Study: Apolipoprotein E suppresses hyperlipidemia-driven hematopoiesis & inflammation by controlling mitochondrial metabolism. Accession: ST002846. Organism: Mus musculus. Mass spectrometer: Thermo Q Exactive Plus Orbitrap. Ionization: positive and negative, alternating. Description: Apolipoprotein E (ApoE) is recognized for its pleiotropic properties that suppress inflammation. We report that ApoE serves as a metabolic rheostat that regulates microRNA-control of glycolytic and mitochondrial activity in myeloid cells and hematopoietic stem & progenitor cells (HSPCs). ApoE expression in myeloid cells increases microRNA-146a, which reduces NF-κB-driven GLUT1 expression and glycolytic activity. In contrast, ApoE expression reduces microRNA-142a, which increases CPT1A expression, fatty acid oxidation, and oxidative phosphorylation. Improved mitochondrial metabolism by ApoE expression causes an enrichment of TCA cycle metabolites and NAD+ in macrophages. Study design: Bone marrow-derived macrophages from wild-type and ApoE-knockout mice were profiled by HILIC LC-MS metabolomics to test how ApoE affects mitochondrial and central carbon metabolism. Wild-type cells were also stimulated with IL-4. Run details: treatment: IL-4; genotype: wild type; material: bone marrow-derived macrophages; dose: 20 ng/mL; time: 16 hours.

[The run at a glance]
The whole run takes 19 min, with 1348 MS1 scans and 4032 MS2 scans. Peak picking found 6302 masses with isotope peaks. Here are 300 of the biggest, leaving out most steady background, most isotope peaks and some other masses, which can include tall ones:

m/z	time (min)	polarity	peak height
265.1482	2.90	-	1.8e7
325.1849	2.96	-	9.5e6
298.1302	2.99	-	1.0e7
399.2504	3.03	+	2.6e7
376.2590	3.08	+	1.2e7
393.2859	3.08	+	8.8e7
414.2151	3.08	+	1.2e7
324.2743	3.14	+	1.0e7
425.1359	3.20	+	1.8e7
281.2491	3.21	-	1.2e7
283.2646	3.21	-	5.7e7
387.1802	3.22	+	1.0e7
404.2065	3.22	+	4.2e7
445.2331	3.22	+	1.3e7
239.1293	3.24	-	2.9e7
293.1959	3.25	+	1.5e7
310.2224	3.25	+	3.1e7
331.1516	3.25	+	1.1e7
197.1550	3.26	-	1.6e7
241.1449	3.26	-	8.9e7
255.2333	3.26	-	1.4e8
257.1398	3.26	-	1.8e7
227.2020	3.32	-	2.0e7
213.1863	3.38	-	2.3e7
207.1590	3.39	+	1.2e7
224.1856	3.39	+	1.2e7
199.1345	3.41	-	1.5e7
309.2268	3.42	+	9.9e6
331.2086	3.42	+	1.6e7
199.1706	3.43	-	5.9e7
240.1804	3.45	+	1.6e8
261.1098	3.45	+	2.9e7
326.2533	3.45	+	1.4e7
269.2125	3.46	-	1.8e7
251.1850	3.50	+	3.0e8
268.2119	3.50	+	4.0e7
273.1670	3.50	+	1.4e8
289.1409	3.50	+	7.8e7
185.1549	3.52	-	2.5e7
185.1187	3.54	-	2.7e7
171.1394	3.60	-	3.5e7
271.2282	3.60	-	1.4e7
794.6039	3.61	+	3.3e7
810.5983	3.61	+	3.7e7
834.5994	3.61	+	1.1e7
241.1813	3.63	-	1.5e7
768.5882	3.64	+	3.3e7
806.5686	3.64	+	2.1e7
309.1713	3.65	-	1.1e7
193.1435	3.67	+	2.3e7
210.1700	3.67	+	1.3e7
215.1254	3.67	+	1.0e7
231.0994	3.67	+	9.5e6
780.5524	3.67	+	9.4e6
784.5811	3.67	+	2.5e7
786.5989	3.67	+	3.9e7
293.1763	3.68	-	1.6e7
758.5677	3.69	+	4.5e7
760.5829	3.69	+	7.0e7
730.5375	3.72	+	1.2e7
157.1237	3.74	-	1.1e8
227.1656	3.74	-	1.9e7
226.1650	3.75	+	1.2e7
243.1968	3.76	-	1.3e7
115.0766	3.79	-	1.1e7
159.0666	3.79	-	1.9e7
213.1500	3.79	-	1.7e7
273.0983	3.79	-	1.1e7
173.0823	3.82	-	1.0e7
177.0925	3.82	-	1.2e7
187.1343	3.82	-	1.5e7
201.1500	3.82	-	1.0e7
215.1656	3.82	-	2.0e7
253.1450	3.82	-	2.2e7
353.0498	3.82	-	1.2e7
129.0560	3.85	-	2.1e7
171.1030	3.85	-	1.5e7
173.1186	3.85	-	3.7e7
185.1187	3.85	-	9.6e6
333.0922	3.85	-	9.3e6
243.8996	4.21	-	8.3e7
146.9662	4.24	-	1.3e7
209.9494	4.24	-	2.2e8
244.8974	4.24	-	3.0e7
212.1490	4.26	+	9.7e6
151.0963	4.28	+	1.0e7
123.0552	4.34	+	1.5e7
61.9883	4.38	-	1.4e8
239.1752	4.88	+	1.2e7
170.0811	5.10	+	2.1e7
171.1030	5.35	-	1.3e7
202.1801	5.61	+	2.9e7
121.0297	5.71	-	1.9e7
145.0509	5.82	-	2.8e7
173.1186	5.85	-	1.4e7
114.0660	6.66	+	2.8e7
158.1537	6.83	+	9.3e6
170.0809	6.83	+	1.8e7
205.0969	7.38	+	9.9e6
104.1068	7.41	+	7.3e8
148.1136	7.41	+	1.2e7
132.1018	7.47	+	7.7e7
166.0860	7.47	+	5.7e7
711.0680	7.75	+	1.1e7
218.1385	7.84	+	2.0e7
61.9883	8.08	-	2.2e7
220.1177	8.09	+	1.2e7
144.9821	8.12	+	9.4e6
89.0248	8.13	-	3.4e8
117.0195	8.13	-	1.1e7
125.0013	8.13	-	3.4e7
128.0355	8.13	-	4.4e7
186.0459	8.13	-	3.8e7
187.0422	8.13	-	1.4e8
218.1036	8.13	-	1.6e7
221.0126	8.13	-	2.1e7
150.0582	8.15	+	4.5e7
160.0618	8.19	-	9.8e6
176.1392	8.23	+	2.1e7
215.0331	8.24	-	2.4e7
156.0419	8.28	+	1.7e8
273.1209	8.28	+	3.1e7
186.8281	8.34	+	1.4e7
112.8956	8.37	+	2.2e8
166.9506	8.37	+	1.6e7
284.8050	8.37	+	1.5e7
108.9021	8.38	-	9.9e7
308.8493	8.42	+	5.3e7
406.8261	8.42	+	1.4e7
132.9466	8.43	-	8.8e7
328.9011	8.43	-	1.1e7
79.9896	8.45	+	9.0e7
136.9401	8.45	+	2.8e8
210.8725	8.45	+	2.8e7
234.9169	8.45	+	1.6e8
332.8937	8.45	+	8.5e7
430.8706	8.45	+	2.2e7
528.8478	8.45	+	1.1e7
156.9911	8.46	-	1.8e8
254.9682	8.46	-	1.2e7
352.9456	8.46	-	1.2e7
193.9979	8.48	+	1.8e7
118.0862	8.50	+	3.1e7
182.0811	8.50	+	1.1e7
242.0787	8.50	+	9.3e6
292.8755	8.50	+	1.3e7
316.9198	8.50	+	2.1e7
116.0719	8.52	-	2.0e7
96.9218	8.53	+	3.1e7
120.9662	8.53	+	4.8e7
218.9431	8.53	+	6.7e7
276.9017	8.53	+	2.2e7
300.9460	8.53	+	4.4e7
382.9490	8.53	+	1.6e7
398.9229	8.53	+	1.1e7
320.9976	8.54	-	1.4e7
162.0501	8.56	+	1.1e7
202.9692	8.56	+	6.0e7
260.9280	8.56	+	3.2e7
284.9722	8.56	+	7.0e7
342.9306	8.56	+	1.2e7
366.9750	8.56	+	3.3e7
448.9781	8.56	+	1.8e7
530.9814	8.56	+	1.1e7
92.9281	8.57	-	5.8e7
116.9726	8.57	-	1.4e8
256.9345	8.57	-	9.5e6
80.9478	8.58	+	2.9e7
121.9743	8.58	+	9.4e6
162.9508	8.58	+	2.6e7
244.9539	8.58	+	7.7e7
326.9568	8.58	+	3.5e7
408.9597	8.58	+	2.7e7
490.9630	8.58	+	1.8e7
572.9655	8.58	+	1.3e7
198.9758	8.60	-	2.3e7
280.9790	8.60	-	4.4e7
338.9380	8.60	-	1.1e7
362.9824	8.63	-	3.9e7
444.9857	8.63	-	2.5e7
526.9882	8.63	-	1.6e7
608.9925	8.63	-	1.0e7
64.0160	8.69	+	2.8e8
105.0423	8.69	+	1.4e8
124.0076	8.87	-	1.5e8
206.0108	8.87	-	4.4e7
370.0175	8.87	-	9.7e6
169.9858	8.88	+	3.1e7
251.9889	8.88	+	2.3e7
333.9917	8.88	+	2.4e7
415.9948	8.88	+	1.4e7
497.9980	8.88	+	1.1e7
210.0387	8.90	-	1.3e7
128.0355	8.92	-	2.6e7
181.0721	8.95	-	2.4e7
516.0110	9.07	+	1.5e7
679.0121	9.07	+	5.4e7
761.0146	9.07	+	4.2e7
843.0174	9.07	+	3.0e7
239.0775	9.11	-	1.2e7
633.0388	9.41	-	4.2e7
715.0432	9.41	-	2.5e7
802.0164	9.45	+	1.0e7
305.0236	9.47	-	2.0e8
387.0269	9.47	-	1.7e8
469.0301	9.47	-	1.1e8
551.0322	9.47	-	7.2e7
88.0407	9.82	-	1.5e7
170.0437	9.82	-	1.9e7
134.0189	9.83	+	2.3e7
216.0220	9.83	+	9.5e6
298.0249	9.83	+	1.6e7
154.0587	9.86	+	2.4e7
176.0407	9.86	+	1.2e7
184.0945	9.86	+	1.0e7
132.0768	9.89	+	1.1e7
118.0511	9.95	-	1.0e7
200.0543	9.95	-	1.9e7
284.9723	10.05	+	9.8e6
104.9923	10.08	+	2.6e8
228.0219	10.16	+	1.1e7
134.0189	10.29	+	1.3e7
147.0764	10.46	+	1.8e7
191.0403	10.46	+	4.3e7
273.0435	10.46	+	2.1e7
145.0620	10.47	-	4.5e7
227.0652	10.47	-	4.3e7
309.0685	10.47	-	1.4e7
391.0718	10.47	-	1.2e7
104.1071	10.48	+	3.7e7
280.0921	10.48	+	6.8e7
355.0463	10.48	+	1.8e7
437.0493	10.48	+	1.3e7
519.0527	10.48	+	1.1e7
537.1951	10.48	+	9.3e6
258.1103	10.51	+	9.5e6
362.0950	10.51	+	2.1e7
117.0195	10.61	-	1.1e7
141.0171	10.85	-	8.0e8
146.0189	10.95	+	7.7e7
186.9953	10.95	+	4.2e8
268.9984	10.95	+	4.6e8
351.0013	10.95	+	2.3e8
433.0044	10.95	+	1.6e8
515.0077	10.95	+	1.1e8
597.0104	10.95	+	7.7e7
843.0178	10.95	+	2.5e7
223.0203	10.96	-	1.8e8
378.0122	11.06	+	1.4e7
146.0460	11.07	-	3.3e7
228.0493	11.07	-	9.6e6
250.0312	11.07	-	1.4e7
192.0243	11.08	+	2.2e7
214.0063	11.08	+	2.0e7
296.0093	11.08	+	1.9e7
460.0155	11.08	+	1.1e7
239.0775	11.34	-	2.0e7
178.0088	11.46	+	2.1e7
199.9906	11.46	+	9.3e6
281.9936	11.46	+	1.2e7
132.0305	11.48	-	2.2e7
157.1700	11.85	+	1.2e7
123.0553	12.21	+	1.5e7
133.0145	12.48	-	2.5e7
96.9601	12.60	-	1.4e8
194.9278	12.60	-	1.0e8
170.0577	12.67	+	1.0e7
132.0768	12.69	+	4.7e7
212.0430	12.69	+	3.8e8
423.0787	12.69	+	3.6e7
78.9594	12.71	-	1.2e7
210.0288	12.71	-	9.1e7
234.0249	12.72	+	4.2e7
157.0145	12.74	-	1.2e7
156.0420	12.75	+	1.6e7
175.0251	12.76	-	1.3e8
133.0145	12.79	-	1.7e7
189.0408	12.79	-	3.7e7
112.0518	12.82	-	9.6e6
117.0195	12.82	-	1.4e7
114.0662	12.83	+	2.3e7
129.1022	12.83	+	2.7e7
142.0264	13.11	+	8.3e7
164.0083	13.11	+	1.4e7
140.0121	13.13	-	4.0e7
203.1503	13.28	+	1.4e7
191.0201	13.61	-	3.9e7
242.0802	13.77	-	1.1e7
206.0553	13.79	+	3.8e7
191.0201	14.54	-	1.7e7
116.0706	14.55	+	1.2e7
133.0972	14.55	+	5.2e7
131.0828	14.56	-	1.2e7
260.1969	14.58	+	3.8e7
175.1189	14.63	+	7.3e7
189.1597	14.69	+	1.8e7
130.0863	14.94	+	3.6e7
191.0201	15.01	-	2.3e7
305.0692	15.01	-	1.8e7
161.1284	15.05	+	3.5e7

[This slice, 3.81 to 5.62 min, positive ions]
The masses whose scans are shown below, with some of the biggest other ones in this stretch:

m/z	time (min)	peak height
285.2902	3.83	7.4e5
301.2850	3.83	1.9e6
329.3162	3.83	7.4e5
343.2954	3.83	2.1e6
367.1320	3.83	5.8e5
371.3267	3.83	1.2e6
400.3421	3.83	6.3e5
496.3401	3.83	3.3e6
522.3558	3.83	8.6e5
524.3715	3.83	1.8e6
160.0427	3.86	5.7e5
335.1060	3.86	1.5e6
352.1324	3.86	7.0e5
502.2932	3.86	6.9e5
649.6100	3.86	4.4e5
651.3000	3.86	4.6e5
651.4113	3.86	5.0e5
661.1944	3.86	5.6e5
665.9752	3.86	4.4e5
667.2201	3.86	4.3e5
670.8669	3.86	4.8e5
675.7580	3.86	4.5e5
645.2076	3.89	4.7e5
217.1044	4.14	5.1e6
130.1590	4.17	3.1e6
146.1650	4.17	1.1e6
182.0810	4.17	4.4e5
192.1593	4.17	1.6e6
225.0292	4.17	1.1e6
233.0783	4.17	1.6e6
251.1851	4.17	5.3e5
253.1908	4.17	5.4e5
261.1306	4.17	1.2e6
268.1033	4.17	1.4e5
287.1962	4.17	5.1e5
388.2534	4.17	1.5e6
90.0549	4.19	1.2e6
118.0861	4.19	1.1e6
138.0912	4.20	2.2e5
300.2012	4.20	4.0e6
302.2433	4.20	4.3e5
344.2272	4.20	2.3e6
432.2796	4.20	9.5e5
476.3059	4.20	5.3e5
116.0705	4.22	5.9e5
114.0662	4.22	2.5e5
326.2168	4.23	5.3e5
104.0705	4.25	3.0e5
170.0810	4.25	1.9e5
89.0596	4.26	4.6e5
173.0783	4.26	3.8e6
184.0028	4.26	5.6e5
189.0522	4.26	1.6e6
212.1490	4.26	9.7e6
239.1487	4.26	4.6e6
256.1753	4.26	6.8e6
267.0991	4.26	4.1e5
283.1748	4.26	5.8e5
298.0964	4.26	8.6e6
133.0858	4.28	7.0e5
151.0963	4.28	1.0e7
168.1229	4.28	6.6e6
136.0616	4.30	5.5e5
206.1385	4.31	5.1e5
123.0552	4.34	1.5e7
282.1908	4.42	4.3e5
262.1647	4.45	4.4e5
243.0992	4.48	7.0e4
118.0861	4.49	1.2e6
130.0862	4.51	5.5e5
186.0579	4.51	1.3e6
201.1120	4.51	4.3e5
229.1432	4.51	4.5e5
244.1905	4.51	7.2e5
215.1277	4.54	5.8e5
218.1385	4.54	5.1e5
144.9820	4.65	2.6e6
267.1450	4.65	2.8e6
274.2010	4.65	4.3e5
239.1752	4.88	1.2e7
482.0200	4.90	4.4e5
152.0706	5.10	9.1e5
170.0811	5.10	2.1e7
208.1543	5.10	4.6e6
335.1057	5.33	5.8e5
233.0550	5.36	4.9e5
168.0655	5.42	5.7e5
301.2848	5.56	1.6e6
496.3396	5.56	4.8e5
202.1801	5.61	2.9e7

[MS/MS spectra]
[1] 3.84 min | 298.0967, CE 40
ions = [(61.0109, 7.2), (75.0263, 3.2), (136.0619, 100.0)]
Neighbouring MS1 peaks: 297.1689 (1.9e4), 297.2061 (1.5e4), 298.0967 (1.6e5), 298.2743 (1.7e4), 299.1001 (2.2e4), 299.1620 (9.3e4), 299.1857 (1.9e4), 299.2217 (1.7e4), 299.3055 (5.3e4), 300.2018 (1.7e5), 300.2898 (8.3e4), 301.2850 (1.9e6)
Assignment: 5'-methylthioadenosine, C11H15N5O3S, [M+H]+, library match (level 2). SMILES c1nc2c(N)ncnc2n1C1OC(CSC)C(O)C1O.
Assigned peaks: 61.0109 = C2H5S+; 75.0263 = C3H7S+; 136.0619 = C5H6N5+ protonated adenine

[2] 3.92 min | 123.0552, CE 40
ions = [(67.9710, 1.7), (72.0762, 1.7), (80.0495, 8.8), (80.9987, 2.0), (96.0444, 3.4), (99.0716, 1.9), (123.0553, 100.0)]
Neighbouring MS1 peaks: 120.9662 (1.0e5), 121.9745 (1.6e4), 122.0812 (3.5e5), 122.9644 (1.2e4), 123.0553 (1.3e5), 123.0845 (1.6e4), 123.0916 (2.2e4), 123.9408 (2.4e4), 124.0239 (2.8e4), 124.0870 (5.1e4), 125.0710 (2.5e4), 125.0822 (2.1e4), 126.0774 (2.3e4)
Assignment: [M+H]+ of C6H6N2O; best candidate, uncertain: Nicotinamide, NC(=O)c1cccnc1. Class: Pyridines and derivatives.
Assigned peaks: 80.0495 = C5H6N+ (loss of HNCO); 96.0444 = C5H6NO+ (loss of HCN); 123.0553 = precursor
Structure candidates for C6H6N2O [M+H]+, most likely first: Nicotinamide, NC(=O)c1cccnc1 (0.56); Isonicotinamide, NC(=O)c1ccncc1 (0.34); not listed (0.10)

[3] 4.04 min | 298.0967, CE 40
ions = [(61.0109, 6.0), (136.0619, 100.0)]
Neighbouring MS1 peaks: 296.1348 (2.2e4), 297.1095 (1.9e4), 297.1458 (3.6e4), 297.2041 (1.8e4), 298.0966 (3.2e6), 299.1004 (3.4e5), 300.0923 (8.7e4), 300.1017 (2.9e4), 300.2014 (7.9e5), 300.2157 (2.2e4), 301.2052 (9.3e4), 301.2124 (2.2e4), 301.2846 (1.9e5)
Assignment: C11H15N5O3S, seen as [M+H]+. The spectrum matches 5'-methylthioadenosine, CSCC1OC(n2cnc3c(N)ncnc32)C(O)C1O (MSI level 2).
Assigned peaks: 61.0109 = C2H5S+; 136.0619 = C5H6N5+ protonated adenine

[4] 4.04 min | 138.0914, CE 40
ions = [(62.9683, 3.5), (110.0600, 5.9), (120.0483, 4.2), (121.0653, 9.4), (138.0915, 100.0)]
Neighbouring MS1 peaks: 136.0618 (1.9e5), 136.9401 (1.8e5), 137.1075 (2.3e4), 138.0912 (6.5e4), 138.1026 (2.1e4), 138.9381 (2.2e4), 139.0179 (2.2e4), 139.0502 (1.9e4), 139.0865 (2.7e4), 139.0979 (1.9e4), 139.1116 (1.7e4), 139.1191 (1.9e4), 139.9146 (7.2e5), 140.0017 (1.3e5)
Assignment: Ion C8H12NO+, likely [M+H]+ of C8H11NO; structure open.
Assigned peaks: 110.0600 = C6H8NO+ (loss of C2H4); 121.0653 = C8H9O+ (loss of NH3); 138.0915 = precursor
Structure candidates for C8H11NO [M+H]+, most likely first: 2-(6-aminocyclohexa-2,4-dien-1-ylidene)ethanol, NC1C=CC=CC1=CCO (0.07); 4-Methoxybenzylamine, COc1ccc(CN)cc1 (0.05); 3-methyl-2,3,6,7-tetrahydro-1,2-benzoxazole, CC1NOC2=C1C=CCC2 (0.04); Tyramine, NCCc1ccc(O)cc1 (0.03); not listed (0.81)

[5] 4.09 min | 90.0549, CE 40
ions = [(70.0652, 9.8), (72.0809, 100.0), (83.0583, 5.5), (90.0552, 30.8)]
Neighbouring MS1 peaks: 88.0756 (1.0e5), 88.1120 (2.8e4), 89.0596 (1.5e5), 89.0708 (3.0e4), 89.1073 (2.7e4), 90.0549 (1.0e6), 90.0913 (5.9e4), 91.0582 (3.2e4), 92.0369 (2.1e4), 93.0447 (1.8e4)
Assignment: Ion formula C3H8NO2+; adduct and structure open. Much of the strong signal is not assigned to this ion.

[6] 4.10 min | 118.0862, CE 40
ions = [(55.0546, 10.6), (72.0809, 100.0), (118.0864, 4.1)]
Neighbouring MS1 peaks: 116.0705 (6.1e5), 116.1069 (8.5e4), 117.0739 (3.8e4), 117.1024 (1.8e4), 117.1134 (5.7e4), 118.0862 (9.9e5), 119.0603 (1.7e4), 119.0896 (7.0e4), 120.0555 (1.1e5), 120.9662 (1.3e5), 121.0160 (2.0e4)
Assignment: Ion formula C5H12NO2+; adduct and structure open.
Assigned peaks: 55.0546 = C4H7+ (loss of CH5NO2); 72.0809 = C4H10N+ (loss of CH2O2); 118.0864 = precursor

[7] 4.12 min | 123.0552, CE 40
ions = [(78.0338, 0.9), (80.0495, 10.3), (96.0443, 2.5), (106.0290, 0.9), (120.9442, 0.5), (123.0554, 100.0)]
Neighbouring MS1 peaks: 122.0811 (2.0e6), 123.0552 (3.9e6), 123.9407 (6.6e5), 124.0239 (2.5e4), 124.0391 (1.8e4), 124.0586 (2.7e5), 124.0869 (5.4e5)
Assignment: [M+H]+ of C6H6N2O; probably Nicotinamide, NC(=O)c1cccnc1 or a near isomer.
Assigned peaks: 78.0338 = C5H4N+ (loss of CH3NO); 80.0495 = C5H6N+ (loss of HNCO); 96.0443 = C5H6NO+ (loss of HCN); 106.0290 = C6H4NO+ (loss of NH3); 123.0554 = precursor
Structure candidates for C6H6N2O [M+H]+, most likely first: Nicotinamide, NC(=O)c1cccnc1 (0.45); not listed (0.55)

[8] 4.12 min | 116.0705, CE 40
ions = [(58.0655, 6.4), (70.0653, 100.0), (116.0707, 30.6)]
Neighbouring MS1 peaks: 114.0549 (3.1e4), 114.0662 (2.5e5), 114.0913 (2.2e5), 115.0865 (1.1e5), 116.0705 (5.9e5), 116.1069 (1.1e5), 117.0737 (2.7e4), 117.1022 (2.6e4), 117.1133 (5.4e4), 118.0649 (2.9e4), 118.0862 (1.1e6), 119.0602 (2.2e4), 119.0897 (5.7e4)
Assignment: [M+H]+ of C5H9NO2; probably Proline, O=C(O)C1CCCN1 or a near isomer.
Assigned peaks: 58.0655 = C3H8N+ (loss of C2H2O2); 70.0653 = C4H8N+ (loss of CH2O2); 116.0707 = precursor
Structure candidates for C5H9NO2 [M+H]+, most likely first: Proline, O=C(O)C1CCCN1 (0.49); not listed (0.51)

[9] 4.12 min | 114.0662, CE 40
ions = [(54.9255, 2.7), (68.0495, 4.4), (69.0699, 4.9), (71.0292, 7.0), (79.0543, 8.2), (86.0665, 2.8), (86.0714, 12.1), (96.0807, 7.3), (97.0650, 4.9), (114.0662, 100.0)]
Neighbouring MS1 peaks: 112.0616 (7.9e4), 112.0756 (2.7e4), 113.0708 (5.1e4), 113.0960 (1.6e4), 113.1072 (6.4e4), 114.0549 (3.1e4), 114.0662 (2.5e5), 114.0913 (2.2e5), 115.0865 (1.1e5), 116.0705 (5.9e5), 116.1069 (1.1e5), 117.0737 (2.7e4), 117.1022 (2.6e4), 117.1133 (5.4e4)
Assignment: [M+H]+ of C4H7N3O; a weak lead is Creatinine, CN1CC(=O)NC1=N or something close to it. The spectrum may be mixed.

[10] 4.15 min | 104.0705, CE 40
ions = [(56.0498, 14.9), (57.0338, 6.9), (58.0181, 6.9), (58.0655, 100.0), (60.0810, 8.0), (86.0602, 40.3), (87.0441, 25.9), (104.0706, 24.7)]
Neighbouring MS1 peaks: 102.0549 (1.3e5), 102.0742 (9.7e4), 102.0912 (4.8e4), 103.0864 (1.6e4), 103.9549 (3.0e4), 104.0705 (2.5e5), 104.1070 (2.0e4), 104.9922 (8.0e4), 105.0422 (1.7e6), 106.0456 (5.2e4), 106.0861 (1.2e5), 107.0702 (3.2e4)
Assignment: Ion C4H10NO2+, likely [M+H]+ of C4H9NO2; structure open.
Assigned peaks: 56.0498 = C3H6N+ (loss of CH4O2); 57.0338 = C3H5O+ (loss of CH5NO); 58.0655 = C3H8N+ (loss of CH2O2); 60.0810 = C3H10N+ (loss of CO2); 86.0602 = C4H8NO+ (loss of H2O); 87.0441 = C4H7O2+ (loss of NH3); 104.0706 = precursor

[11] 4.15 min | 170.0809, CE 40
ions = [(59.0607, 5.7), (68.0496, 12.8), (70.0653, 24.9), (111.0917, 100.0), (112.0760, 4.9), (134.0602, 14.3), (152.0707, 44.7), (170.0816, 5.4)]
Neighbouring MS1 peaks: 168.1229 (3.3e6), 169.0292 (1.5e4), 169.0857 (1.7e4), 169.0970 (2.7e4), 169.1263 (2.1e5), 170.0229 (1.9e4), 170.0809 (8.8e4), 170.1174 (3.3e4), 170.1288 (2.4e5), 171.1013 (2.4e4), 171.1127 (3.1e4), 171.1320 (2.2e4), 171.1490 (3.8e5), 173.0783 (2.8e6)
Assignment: Ion formula C8H12NO3+; adduct and structure open. Much of the strong signal is not assigned to this ion. The spectrum may be mixed.

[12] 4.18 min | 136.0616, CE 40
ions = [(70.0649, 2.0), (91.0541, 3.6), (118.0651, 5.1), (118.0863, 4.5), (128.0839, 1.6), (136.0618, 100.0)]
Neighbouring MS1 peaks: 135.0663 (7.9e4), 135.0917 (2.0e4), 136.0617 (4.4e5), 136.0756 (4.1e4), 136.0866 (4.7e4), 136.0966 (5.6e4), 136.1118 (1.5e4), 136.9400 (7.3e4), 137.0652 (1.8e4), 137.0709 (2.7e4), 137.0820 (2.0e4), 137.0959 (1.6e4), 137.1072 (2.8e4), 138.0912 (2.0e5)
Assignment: Ion formula C5H6N5+; adduct and structure open. This scan alone may not settle the call.

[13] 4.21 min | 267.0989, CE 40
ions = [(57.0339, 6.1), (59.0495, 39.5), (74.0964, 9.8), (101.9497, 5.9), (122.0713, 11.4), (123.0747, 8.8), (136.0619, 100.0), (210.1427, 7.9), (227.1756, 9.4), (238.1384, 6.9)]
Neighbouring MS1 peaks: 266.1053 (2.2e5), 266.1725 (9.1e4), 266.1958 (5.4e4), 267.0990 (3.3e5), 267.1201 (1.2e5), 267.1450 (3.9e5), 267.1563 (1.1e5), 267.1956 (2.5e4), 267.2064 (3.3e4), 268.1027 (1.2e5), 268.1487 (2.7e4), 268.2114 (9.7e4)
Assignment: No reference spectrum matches. No confident formula. By mass alone: 122.0713 C6H8N3+, 74.0964 C4H12N+, 59.0495 C3H7O+, 57.0339 C3H5O+. The spectrum may be mixed.

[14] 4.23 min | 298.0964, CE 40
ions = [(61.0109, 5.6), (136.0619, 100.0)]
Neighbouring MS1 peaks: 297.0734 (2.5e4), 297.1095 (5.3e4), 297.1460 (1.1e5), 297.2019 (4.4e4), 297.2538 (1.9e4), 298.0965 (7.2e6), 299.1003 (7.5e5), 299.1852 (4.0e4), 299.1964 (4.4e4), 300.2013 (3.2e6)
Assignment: 5'-methylthioadenosine, C11H15N5O3S, [M+H]+, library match (level 2). SMILES CSCC1OC(n2cnc3c(N)ncnc32)C(O)C1O.
Assigned peaks: 61.0109 = C2H5S+; 136.0619 = C5H6N5+ protonated adenine

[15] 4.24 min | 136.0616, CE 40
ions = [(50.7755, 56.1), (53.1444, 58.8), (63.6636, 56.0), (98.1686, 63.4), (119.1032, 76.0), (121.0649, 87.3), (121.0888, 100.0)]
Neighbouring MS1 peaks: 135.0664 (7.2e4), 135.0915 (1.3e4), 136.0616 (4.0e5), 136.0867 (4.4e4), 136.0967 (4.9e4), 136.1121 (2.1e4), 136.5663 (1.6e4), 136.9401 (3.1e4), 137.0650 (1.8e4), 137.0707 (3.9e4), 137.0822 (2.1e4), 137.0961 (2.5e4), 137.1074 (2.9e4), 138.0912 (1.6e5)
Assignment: Tentative composition C5H6N5+. Much of the strong signal is not assigned to this ion.

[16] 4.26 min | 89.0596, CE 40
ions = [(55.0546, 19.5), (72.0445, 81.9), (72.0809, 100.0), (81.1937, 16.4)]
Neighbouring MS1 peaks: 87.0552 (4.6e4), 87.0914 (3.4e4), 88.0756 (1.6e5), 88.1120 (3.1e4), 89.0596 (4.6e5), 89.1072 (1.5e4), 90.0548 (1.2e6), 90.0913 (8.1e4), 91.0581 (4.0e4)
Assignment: Tentative composition C4H9O2+. This scan alone may not settle the call. Much of the strong signal is not assigned to this ion.

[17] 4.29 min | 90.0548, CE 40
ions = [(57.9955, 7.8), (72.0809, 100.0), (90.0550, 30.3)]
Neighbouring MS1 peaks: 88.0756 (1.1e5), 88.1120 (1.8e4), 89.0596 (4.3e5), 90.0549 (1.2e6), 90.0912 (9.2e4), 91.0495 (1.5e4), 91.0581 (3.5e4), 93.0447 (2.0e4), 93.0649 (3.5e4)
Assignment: Ion formula C3H8NO2+; adduct and structure open. This scan alone may not settle the call. Much of the strong signal is not assigned to this ion.

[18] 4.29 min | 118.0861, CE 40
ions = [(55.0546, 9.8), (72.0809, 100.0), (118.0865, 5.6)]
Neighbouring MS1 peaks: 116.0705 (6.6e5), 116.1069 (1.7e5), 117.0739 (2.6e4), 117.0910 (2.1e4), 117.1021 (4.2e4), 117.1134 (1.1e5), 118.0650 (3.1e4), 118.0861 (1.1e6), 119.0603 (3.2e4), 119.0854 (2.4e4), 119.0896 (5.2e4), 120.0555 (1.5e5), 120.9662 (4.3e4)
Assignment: Ion formula C5H12NO2+; adduct and structure open. Class: Carboxylic acids and derivatives.
Assigned peaks: 55.0546 = C4H7+ (loss of CH5NO2); 72.0809 = C4H10N+ (loss of CH2O2); 118.0865 = precursor

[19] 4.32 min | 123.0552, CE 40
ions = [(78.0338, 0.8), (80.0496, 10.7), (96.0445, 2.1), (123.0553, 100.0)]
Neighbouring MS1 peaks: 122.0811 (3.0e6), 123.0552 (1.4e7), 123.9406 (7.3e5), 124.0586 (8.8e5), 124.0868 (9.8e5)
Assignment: [M+H]+ of C6H6N2O; probably Nicotinamide, NC(=O)c1cccnc1 or a near isomer.
Assigned peaks: 78.0338 = C5H4N+ (loss of CH3NO); 80.0496 = C5H6N+ (loss of HNCO); 96.0445 = C5H6NO+ (loss of HCN); 123.0553 = precursor
Structure candidates for C6H6N2O [M+H]+, most likely first: Nicotinamide, NC(=O)c1cccnc1 (0.45); not listed (0.55)

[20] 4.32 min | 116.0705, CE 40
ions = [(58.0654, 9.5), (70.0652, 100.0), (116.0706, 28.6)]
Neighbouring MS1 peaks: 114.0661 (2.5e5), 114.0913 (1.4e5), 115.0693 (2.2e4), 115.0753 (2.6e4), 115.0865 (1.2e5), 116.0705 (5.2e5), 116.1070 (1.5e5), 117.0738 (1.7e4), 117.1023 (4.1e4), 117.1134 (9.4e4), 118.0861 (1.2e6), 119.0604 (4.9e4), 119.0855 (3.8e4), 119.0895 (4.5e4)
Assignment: [M+H]+ of C5H9NO2; probably Proline, O=C(O)C1CCCN1 or a near isomer.
Assigned peaks: 58.0654 = C3H8N+ (loss of C2H2O2); 70.0652 = C4H8N+ (loss of CH2O2); 116.0706 = precursor
Structure candidates for C5H9NO2 [M+H]+, most likely first: Proline, O=C(O)C1CCCN1 (0.49); not listed (0.51)

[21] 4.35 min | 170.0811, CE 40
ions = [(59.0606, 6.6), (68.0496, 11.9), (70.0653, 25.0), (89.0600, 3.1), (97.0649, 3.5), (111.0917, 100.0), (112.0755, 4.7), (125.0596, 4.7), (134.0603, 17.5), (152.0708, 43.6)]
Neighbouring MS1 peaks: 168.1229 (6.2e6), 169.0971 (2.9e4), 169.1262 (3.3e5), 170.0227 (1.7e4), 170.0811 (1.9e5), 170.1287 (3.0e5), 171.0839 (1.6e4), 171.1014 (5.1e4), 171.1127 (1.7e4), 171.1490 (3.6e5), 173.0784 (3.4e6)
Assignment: Ion formula C8H12NO3+; adduct and structure open. Much of the strong signal is not assigned to this ion. The spectrum may be mixed.

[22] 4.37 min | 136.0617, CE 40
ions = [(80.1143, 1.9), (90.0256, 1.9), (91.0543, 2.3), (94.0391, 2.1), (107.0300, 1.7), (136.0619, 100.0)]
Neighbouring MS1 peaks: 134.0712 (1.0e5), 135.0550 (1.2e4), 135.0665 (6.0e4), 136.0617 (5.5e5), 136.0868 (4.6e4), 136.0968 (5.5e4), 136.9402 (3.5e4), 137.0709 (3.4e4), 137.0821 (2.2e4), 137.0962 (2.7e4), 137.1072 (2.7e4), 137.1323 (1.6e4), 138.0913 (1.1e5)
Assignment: Tentative composition C5H6N5+.

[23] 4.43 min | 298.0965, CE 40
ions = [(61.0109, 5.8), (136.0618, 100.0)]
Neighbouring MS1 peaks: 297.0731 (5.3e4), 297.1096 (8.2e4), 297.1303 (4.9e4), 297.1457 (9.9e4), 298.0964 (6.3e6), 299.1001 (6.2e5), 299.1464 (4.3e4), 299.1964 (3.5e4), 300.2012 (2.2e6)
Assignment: C11H15N5O3S, seen as [M+H]+; assigned to 5'-methylthioadenosine, CSCC1OC(n2cnc3c(N)ncnc32)C(O)C1O.
Assigned peaks: 61.0109 = C2H5S+; 136.0618 = C5H6N5+ protonated adenine
Structure candidates for C11H15N5O3S [M+H]+, most likely first: 5'-methylthioadenosine, CSCC1OC(n2cnc3c(N)ncnc32)C(O)C1O (0.96); not listed (0.04)

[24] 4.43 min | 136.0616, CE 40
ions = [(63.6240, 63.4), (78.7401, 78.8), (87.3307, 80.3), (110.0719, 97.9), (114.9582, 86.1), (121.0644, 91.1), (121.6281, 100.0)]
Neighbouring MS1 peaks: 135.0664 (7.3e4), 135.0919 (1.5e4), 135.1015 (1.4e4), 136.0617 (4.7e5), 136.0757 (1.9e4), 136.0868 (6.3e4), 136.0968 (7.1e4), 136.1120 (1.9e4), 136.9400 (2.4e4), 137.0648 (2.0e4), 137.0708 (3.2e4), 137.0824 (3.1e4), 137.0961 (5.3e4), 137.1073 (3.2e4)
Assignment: Tentative composition C5H6N5+. Much of the strong signal is not assigned to this ion.

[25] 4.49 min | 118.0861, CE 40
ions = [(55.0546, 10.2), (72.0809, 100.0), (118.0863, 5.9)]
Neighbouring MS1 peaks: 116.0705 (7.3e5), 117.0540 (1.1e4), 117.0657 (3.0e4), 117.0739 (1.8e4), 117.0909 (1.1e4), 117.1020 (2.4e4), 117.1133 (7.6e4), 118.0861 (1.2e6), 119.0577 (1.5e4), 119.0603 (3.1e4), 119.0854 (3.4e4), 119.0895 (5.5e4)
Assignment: Ion formula C5H12NO2+; adduct and structure open. Class: Carboxylic acids and derivatives.
Assigned peaks: 55.0546 = C4H7+ (loss of CH5NO2); 72.0809 = C4H10N+ (loss of CH2O2); 118.0863 = precursor

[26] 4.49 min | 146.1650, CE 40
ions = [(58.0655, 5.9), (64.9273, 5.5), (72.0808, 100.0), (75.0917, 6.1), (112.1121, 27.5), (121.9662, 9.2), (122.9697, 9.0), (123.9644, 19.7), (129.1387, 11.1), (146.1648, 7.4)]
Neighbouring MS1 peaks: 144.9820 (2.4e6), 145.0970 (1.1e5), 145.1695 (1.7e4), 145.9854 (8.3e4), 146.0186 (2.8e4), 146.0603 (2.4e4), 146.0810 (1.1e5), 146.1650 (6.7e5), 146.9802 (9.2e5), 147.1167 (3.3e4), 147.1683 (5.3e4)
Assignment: C7H19N3, seen as [M+H]+. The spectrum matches spermidine, NCCCCNCCCN (MSI level 2).
Assigned peaks: 58.0655 = C3H8N+ (loss of C4H12N2); 72.0808 = C4H10N+ (piece *CCCCN); 75.0917 = C3H11N2+ (loss of C4H9N); 129.1387 = C7H17N2+ (loss of NH3); 146.1648 = precursor

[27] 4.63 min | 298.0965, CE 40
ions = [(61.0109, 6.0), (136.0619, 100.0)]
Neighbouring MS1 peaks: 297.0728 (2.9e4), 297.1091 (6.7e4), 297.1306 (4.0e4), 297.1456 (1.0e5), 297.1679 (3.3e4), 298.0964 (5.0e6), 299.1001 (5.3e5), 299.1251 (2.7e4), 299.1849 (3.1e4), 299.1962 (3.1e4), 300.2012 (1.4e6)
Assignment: [M+H]+, C11H15N5O3S, CSCC1OC(n2cnc3c(N)ncnc32)C(O)C1O, 5'-methylthioadenosine [level 2].
Assigned peaks: 61.0109 = C2H5S+; 136.0619 = C5H6N5+ protonated adenine

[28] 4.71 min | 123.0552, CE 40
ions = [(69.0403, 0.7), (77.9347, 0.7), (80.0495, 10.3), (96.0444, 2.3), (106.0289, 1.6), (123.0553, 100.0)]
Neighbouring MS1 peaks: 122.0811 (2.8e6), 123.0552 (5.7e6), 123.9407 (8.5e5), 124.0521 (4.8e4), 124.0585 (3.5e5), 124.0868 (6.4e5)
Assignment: [M+H]+ of C6H6N2O; probably Nicotinamide, NC(=O)c1cccnc1 or a near isomer.
Assigned peaks: 80.0495 = C5H6N+ (loss of HNCO); 96.0444 = C5H6NO+ (loss of HCN); 106.0289 = C6H4NO+ (loss of NH3); 123.0553 = precursor
Structure candidates for C6H6N2O [M+H]+, most likely first: Nicotinamide, NC(=O)c1cccnc1 (0.46); not listed (0.54)

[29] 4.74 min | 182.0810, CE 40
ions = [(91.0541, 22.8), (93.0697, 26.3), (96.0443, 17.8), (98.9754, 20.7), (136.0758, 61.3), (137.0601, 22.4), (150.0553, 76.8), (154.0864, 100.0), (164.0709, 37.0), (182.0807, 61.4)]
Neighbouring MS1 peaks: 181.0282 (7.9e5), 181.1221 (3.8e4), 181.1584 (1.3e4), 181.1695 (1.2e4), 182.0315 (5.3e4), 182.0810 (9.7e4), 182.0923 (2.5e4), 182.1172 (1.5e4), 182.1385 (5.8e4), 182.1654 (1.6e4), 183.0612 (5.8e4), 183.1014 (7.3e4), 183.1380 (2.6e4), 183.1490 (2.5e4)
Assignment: Ion formula C9H12NO3+; adduct and structure open.
Assigned peaks: 91.0541 = C7H7+ (loss of C2H5NO3); 93.0697 = C7H9+ (loss of C2H3NO3); 96.0443 = C5H6NO+ (loss of C4H6O2); 136.0758 = C8H10NO+ (loss of CH2O2); 137.0601 = C8H9O2+ (loss of CH3NO); 150.0553 = C8H8NO2+ (loss of CH4O); 154.0864 = C8H12NO2+ (loss of CO); 164.0709 = C9H10NO2+ (loss of H2O); 182.0807 = precursor

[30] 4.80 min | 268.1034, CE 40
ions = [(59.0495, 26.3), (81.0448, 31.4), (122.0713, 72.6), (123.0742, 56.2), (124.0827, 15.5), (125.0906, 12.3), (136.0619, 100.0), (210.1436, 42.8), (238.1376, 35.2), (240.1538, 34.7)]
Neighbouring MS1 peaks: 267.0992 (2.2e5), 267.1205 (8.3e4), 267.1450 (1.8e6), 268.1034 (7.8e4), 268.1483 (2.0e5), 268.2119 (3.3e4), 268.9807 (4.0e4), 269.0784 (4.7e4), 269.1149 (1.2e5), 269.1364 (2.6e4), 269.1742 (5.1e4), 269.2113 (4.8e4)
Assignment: Ion C10H14N5O4+, likely [M+H]+ of C10H13N5O4; structure open.
Assigned peaks: 59.0495 = C3H7O+; 81.0448 = C4H5N2+; 122.0713 = C6H8N3+; 136.0619 = C5H6N5+
Structure candidates for C10H13N5O4 [M+H]+, most likely first: Adenosine, Nc1ncnc2c1ncn2C1OC(CO)C(O)C1O (0.12); not listed (0.88)

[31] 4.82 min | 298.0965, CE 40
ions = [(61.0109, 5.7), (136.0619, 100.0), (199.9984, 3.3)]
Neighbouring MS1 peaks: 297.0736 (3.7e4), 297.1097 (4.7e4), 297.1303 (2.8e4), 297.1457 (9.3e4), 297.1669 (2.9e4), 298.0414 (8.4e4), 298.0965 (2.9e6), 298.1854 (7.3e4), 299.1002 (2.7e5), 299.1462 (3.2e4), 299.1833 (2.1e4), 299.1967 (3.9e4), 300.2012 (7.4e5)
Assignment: C11H15N5O3S, seen as [M+H]+; assigned to 5'-methylthioadenosine, CSCC1OC(n2cnc3c(N)ncnc32)C(O)C1O. Class: 5'-deoxyribonucleosides.
Assigned peaks: 61.0109 = C2H5S+; 136.0619 = C5H6N5+ protonated adenine
Structure candidates for C11H15N5O3S [M+H]+, most likely first: 5'-methylthioadenosine, CSCC1OC(n2cnc3c(N)ncnc32)C(O)C1O (0.96); not listed (0.04)

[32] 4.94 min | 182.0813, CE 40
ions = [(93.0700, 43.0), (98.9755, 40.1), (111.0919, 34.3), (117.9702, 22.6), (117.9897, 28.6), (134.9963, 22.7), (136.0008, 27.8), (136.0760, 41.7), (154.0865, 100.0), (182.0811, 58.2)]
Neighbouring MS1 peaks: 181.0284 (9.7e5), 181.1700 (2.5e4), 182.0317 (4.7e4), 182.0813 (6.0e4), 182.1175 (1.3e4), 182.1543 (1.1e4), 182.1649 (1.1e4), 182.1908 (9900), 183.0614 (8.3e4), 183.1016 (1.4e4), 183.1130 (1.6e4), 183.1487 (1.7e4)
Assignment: Ion formula C9H12NO3+; adduct and structure open. The spectrum may be mixed.

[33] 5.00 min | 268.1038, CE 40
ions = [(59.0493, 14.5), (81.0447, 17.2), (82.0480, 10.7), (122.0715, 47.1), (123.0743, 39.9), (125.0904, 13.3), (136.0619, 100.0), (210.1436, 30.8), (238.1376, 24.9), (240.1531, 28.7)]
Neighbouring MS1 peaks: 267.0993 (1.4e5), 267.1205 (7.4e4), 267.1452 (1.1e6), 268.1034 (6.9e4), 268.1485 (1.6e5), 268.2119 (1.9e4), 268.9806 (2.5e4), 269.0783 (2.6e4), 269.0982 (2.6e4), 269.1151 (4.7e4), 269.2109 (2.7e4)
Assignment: Tentative composition C10H14N5O4+. The spectrum may be mixed.
Assigned peaks: 59.0493 = C3H7O+; 81.0447 = C4H5N2+; 122.0715 = C6H8N3+; 136.0619 = C5H6N5+

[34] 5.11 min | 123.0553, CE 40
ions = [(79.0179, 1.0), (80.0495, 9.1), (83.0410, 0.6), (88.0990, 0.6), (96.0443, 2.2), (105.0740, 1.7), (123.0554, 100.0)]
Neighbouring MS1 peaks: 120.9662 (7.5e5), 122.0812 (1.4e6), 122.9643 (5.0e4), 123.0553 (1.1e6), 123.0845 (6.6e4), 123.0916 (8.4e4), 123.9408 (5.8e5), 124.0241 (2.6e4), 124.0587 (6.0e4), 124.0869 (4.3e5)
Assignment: [M+H]+ of C6H6N2O; a weak lead is Nicotinamide, NC(=O)c1cccnc1 or something close to it.
Assigned peaks: 79.0179 = C5H3O+ (loss of CH4N2); 80.0495 = C5H6N+ (loss of HNCO); 96.0443 = C5H6NO+ (loss of HCN); 123.0554 = precursor
Structure candidates for C6H6N2O [M+H]+, most likely first: Nicotinamide, NC(=O)c1cccnc1 (0.45); Isonicotinamide, NC(=O)c1ccncc1 (0.03); not listed (0.52)

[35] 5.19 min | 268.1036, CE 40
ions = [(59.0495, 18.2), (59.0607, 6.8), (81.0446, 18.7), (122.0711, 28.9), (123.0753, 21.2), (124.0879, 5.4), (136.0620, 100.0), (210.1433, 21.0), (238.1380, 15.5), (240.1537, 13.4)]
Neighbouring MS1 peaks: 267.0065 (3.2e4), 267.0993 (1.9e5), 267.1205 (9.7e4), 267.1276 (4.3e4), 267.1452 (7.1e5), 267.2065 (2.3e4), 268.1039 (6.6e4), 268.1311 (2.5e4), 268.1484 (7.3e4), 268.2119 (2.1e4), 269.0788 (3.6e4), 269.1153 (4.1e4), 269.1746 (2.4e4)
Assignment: [M+H]+ of C10H13N5O4; a weak lead is Adenosine, Nc1ncnc2c1ncn2C1OC(CO)C(O)C1O or something close to it. The spectrum may be mixed.
Assigned peaks: 59.0495 = C3H7O+; 59.0607 = C2H7N2+; 81.0446 = C4H5N2+; 122.0711 = C6H8N3+; 124.0879 = C6H10N3+; 136.0620 = C5H6N5+
Structure candidates for C10H13N5O4 [M+H]+, most likely first: Adenosine, Nc1ncnc2c1ncn2C1OC(CO)C(O)C1O (0.21); not listed (0.79)

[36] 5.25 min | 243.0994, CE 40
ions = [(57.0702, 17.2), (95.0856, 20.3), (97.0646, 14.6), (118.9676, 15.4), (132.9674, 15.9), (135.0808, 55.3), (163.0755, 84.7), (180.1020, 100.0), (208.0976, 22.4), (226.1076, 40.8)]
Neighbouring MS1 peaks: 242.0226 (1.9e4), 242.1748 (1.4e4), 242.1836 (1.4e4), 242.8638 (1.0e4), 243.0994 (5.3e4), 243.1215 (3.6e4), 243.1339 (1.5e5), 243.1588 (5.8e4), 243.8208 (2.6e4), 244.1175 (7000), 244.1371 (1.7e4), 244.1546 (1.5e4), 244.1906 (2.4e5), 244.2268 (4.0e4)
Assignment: Ion C8H20O6P+, likely [M+H]+ of C8H19O6P; structure open. Much of the strong signal is not assigned to this ion. The spectrum may be mixed.

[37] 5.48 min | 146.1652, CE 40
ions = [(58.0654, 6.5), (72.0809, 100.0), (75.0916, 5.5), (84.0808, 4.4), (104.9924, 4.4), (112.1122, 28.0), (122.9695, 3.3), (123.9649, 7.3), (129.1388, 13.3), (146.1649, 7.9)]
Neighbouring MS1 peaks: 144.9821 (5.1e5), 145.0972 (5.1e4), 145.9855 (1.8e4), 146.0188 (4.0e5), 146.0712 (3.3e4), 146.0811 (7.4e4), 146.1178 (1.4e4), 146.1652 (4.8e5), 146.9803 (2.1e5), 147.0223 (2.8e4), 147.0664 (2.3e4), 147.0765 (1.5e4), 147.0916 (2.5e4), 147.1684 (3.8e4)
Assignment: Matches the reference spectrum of spermidine. Formula C7H19N3, ion [M+H]+, structure NCCCCNCCCN.
Assigned peaks: 58.0654 = C3H8N+ (loss of C4H12N2); 72.0809 = C4H10N+ (piece *CCCCN); 75.0916 = C3H11N2+ (loss of C4H9N); 129.1388 = C7H17N2+ (loss of NH3); 146.1649 = precursor

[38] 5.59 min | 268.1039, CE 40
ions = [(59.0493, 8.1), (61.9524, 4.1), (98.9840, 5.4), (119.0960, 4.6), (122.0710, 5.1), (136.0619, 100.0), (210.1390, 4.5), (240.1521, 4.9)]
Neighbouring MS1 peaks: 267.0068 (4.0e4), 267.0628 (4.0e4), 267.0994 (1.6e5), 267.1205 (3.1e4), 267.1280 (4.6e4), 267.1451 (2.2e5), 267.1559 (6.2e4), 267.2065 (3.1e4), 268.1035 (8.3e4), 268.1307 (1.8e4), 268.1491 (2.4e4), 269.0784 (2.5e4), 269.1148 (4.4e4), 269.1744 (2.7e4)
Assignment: Ion formula C10H14N5O4+; adduct and structure open.
Assigned peaks: 59.0493 = C3H7O+; 122.0710 = C6H8N3+; 136.0619 = C5H6N5+
Structure candidates for C10H13N5O4 [M+H]+, most likely first: Adenosine, Nc1ncnc2c1ncn2C1OC(CO)C(O)C1O (0.30); 2-(hydroxymethyl)-5-(2-imino-1H-purin-9-yl)oxolane-3,4-diol, N=c1nc2c(c[nH]1)ncn2C1OC(CO)C(O)C1O (0.05); not listed (0.65)

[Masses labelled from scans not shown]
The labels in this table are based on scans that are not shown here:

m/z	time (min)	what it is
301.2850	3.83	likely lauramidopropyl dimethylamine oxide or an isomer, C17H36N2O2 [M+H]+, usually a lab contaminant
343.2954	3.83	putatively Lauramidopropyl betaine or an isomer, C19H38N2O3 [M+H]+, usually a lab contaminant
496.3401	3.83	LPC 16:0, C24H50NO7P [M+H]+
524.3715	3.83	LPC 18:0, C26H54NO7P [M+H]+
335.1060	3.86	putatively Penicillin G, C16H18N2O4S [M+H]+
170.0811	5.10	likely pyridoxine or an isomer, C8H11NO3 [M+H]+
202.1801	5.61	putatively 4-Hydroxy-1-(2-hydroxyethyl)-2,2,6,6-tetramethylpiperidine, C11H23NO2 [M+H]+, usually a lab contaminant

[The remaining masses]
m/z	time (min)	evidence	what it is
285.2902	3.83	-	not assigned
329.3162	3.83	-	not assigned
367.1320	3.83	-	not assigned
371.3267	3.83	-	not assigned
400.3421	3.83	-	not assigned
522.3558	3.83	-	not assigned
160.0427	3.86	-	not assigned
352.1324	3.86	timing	probably [M+NH4]+ of the molecule that gives 335.1060 (putatively Penicillin G)
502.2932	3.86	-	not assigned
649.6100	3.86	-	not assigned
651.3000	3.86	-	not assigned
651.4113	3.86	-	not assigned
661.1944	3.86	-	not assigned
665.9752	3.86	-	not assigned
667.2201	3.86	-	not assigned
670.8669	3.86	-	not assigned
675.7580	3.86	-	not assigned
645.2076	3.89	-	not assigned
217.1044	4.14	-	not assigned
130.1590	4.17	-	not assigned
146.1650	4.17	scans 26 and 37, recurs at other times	putatively spermidine, C7H19N3 [M+H]+ (perhaps background, or a peak's tail)
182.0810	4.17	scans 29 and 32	C9H12NO3+
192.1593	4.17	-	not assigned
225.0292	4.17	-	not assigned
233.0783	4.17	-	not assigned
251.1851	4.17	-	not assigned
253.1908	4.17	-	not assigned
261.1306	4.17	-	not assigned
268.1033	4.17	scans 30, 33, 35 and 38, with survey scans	probably an isotope peak of 267.0991, and not the ion that its scan alone suggests
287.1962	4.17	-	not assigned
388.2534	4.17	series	probably a PEG-type polymer or detergent, one of a series 44.026 Da apart in neutral mass
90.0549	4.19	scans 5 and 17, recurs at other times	probably C3H8NO2+ (the spectrum may be mixed) (perhaps background, or a peak's tail)
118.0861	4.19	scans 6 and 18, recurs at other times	C5H12NO2+ (perhaps background, or a peak's tail)
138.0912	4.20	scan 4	probably C8H11NO [M+H]+
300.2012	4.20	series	probably a PEG-type polymer or detergent, one of a series 44.026 Da apart in neutral mass
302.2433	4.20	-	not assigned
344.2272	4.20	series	probably a PEG-type polymer or detergent, one of a series 44.026 Da apart in neutral mass
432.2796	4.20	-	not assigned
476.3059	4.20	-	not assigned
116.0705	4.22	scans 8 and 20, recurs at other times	likely Proline or an isomer, C5H9NO2 [M+H]+ (perhaps background, or a peak's tail)
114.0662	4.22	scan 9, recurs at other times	tentatively Creatinine or an isomer, C4H7N3O [M+H]+ (the spectrum may be mixed) (perhaps background, or a peak's tail)
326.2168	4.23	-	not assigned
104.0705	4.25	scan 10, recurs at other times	probably C4H9NO2 [M+H]+ (perhaps background, or a peak's tail)
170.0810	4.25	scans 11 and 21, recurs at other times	probably C8H12NO3+ (the spectrum may be mixed) (perhaps background, or a peak's tail)
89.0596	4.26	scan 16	tentatively C4H9O2+ (the spectrum may be mixed)
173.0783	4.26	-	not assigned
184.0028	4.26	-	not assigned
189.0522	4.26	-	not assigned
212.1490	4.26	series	probably a PEG-type polymer or detergent, one of a series 44.026 Da apart in neutral mass
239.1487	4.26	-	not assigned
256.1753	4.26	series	probably a PEG-type polymer or detergent, one of a series 44.026 Da apart in neutral mass
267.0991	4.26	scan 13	not assigned
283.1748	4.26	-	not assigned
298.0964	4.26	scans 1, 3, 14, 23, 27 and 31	putatively 5'-methylthioadenosine, C11H15N5O3S [M+H]+
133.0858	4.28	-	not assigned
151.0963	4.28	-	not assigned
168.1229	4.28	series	probably a PEG-type polymer or detergent, one of a series 44.026 Da apart in neutral mass
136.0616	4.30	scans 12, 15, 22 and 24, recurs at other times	probably C5H6N5+ (perhaps background, or a peak's tail)
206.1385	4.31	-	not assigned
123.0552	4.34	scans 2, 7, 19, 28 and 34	likely Nicotinamide or an isomer, C6H6N2O [M+H]+
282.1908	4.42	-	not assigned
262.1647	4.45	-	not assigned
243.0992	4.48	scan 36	probably C8H19O6P [M+H]+ (the spectrum may be mixed)
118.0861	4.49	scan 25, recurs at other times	C5H12NO2+ (perhaps background, or a peak's tail)
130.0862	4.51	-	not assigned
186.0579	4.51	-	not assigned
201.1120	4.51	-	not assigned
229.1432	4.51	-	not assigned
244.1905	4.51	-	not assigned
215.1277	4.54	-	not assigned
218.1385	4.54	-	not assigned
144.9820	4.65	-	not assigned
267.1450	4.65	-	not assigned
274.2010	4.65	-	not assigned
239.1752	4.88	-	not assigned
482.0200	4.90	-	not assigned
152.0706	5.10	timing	probably [M+H-H2O]+ of the molecule that gives 170.0811 (likely pyridoxine or an isomer)
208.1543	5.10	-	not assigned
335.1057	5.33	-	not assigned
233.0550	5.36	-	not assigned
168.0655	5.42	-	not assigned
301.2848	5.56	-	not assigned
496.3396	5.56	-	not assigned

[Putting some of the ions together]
- At 3.86 min, 2 masses probably come from one molecule, putatively Penicillin G (C16H18N2O4S): 335.1060 [M+H]+ and 352.1324 [M+NH4]+.
- At 5.10 min, 2 masses probably come from one molecule, likely pyridoxine or an isomer (C8H11NO3): 170.0811 [M+H]+ and 152.0706 [M+H-H2O]+.